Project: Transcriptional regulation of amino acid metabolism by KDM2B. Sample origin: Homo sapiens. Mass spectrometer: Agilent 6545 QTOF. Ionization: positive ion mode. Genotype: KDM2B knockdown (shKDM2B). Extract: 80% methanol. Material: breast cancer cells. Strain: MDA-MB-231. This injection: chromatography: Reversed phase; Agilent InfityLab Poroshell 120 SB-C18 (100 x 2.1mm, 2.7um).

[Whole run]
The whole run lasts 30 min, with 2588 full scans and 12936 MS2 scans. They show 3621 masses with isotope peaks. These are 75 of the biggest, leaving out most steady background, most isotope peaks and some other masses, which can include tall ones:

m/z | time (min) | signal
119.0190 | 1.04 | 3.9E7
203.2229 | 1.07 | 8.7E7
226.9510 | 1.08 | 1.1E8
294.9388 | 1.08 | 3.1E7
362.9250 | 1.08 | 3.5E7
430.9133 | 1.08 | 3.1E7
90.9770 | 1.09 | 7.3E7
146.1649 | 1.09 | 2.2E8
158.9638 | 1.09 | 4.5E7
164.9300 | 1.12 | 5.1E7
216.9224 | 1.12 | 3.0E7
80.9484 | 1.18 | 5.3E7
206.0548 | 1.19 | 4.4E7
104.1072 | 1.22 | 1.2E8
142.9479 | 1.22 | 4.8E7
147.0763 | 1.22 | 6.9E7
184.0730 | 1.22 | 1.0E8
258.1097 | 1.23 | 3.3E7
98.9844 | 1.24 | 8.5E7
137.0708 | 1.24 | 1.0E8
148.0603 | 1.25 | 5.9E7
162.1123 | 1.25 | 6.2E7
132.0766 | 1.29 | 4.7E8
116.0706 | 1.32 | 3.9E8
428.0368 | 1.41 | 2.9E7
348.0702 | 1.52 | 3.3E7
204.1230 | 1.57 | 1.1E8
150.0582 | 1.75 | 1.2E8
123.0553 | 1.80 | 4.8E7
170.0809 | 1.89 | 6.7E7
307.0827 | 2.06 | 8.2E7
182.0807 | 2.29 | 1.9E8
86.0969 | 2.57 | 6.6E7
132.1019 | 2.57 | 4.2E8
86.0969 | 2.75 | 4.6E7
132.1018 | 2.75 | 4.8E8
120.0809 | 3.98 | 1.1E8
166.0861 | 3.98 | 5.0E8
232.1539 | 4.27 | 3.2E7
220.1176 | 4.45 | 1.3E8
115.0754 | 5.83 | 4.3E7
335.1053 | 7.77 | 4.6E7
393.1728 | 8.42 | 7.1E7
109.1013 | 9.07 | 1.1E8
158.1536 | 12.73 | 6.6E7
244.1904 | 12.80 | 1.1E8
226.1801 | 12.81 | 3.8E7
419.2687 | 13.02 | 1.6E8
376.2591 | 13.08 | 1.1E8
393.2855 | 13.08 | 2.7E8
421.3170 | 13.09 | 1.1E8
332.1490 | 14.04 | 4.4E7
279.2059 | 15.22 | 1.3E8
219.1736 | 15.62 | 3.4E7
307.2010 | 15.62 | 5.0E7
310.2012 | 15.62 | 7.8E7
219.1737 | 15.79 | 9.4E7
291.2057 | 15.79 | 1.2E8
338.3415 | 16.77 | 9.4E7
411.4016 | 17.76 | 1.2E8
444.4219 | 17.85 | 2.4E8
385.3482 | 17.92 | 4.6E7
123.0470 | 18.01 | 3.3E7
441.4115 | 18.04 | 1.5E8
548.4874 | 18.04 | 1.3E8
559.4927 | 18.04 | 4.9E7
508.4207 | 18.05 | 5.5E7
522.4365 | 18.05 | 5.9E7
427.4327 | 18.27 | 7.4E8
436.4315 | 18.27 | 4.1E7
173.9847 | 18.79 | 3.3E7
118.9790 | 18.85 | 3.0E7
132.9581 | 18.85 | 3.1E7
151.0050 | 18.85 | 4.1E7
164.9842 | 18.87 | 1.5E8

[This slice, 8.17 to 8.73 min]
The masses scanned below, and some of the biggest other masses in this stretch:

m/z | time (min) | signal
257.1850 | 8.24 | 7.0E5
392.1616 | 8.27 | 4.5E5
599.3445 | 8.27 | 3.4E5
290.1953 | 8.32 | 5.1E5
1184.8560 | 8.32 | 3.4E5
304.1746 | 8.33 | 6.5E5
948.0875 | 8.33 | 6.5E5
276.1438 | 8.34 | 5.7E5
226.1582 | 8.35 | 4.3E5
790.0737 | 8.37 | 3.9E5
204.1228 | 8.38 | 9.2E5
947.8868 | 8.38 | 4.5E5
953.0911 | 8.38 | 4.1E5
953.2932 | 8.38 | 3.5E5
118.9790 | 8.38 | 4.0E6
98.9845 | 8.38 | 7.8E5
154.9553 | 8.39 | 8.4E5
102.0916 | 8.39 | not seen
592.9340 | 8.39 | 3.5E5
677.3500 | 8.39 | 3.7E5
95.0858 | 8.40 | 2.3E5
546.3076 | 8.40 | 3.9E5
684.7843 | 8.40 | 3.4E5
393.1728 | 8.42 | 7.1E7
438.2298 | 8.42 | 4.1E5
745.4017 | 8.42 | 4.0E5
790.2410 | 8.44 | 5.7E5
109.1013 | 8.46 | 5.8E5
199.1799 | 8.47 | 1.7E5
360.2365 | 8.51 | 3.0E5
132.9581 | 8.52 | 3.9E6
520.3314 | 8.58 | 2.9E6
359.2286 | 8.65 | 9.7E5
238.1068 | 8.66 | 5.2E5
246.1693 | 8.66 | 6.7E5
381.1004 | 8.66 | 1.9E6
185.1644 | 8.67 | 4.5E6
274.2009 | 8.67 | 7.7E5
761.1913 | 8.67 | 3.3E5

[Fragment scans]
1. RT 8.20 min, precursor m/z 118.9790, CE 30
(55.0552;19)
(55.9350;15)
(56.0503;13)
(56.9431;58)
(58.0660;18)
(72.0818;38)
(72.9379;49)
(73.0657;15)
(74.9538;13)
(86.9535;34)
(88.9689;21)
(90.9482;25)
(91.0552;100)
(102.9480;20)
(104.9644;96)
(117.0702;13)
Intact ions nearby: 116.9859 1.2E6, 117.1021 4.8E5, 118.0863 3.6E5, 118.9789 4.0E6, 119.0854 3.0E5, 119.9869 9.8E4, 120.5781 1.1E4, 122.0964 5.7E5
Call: Reads as inorganic or metal-containing ion. Confidence 0.80.

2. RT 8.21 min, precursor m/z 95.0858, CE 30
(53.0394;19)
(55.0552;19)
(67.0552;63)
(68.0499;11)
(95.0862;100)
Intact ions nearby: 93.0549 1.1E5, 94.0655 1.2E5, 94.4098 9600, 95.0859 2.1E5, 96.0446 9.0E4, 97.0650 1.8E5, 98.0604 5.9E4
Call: Ion formula C7H11+; adduct and structure open. Confidence 0.99.

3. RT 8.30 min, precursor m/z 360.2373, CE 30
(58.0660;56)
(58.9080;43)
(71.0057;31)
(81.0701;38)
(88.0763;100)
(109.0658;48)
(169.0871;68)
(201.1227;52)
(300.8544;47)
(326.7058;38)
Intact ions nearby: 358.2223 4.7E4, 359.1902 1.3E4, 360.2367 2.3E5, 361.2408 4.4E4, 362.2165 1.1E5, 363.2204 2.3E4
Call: Ion formula probably C18H34NO6+. Confidence 0.83.

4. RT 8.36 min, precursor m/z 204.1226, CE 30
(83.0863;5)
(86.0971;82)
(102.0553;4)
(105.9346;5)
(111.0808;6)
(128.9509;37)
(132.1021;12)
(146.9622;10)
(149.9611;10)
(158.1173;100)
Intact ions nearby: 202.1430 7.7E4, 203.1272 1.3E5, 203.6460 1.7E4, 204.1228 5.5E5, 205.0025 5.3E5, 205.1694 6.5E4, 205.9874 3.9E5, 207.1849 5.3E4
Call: Ion formula C9H18NO4+; adduct and structure open. Confidence 1.00.

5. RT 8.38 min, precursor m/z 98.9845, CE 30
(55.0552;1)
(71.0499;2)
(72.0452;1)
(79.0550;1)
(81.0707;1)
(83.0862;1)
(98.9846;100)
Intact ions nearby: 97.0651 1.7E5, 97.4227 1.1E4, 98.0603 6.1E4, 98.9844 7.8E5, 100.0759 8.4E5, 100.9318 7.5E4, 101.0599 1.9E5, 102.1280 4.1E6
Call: Ion formula probably C2H4KO2+. Possibly formed in the source.

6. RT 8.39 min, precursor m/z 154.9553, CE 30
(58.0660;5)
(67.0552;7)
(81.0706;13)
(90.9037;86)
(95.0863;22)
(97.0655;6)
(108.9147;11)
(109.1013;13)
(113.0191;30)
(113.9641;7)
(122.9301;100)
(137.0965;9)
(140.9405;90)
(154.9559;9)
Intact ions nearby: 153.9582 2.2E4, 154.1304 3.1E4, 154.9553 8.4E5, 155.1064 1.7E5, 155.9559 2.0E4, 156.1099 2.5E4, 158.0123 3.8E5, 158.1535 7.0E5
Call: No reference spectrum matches. No formula scored well. Losses from the precursor: CH4O to 122.9301, C2H6O to 108.9147.

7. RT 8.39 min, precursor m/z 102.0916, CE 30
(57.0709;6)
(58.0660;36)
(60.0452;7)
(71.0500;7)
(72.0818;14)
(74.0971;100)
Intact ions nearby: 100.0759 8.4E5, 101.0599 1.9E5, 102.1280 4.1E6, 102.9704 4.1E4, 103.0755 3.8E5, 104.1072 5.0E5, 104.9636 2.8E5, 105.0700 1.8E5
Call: Ion formula C5H12NO+; adduct and structure open. Confidence 1.00.

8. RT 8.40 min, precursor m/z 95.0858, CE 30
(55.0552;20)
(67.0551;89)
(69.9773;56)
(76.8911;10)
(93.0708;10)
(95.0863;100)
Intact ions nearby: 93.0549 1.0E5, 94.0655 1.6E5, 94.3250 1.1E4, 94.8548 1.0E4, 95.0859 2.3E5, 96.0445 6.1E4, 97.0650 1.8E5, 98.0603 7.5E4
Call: Ion formula probably C7H11+. Confidence 0.66.

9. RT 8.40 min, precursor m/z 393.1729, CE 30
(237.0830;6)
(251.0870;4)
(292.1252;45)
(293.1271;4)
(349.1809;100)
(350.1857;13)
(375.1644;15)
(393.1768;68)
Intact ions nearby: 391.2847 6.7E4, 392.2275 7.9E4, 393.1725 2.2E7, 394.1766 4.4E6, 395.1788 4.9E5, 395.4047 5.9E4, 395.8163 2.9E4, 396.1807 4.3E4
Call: [M+H]+ of Sparfloxacin (C19H22F2N4O3); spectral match. O=c1c(C(=O)O)cn(C2CC2)c2c(F)c(N3CC(C)NC(C)C3)c(F)c(N)c12

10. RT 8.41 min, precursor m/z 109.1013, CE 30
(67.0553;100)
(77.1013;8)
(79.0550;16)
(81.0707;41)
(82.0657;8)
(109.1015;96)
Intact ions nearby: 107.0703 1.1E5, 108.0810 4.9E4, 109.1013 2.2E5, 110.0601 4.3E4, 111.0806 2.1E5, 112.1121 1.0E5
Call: Ion formula C8H13+; adduct and structure open. A better scan would help confirm this. Confidence 0.98.

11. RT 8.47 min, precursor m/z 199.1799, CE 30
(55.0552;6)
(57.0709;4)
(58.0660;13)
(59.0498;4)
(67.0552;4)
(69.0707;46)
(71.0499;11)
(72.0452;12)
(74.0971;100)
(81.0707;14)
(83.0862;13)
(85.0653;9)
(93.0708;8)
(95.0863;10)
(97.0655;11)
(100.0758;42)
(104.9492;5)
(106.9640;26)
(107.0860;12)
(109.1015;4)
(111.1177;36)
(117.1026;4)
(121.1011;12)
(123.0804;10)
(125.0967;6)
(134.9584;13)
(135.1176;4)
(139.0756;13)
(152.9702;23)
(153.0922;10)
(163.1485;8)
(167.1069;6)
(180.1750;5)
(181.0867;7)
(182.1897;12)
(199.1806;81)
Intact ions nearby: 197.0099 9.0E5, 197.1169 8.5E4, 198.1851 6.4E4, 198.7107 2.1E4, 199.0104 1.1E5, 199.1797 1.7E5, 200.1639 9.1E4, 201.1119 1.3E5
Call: C11H23N2O+; most likely C11H22N2O as [M+H]+. No structure assigned. Confidence 0.92.
Chance of each structure for C11H22N2O [M+H]+: 3-cyclohexyl-1,1-diethylurea, CCN(CC)C(=O)NC1CCCCC1, p=16% | none of these, p=84%

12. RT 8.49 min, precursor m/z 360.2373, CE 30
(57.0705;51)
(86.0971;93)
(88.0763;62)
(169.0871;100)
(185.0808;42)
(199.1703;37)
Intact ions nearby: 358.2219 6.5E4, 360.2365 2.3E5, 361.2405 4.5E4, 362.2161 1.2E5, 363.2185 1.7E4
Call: Ion formula probably C18H34NO6+. Confidence 0.74.

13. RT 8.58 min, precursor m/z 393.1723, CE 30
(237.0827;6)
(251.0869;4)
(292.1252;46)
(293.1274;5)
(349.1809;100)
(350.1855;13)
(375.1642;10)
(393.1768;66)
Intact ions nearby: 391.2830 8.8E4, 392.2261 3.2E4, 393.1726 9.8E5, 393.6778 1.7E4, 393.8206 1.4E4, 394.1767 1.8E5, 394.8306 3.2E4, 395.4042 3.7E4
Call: Sparfloxacin, C19H22F2N4O3, [M+H]+, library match (level 2). SMILES CC1CN(c2c(F)c(N)c3c(=O)c(C(=O)O)cn(C4CC4)c3c2F)CC(C)N1

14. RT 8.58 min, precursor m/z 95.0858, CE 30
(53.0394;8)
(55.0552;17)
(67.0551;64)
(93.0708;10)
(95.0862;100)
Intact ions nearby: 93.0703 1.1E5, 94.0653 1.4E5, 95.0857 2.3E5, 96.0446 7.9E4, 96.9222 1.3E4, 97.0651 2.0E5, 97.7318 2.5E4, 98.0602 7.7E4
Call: Ion formula C7H11+; adduct and structure open. Confidence 1.00.

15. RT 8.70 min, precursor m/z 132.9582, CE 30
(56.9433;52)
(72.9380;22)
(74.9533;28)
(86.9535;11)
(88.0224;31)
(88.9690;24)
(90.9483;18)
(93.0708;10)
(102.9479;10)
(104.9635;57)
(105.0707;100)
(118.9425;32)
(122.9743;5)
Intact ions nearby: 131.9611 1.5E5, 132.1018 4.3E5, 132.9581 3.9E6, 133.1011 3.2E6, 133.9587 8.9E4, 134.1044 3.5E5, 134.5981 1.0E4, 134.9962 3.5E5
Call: Reads as inorganic or metal-containing ion. A better scan would help confirm this. Confidence 0.78.

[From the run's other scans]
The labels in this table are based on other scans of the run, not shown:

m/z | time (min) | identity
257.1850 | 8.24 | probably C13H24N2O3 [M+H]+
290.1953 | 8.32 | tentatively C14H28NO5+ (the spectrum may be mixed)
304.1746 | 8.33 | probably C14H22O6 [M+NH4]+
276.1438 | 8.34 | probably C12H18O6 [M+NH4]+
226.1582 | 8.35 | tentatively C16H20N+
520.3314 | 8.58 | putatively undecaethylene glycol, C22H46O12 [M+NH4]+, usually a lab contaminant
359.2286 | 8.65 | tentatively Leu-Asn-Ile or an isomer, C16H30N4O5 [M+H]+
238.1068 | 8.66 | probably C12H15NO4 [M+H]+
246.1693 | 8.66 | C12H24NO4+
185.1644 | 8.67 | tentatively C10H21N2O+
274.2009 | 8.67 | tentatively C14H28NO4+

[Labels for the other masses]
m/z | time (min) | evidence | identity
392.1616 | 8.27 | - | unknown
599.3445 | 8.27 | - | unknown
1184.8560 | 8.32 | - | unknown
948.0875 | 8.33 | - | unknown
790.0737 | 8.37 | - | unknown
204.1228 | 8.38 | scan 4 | C9H18NO4+
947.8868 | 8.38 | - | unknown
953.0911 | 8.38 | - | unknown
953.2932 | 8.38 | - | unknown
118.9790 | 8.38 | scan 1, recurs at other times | probably an inorganic or metal-containing ion (perhaps background, or a peak's tail)
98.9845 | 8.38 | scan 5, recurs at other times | tentatively C2H4KO2+ (perhaps background, or a peak's tail)
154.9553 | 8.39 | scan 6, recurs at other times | unknown (perhaps background, or a peak's tail)
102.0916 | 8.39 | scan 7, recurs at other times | C5H12NO+ (not in the survey scan, so doubtful) (perhaps background, or a peak's tail)
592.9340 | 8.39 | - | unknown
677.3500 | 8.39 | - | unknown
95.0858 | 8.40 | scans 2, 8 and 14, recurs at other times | C7H11+ (perhaps background, or a peak's tail)
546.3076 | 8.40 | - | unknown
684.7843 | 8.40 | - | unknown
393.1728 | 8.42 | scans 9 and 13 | putatively Sparfloxacin, C19H22F2N4O3 [M+H]+
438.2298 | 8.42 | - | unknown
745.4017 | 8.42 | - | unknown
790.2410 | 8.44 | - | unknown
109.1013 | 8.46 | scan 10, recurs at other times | probably C8H13+ (perhaps background, or a peak's tail)
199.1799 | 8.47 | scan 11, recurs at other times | probably C11H22N2O [M+H]+ (perhaps background, or a peak's tail)
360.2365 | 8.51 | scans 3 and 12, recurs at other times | tentatively C18H34NO6+ (perhaps background, or a peak's tail)
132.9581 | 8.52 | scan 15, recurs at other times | probably an inorganic or metal-containing ion (perhaps background, or a peak's tail)
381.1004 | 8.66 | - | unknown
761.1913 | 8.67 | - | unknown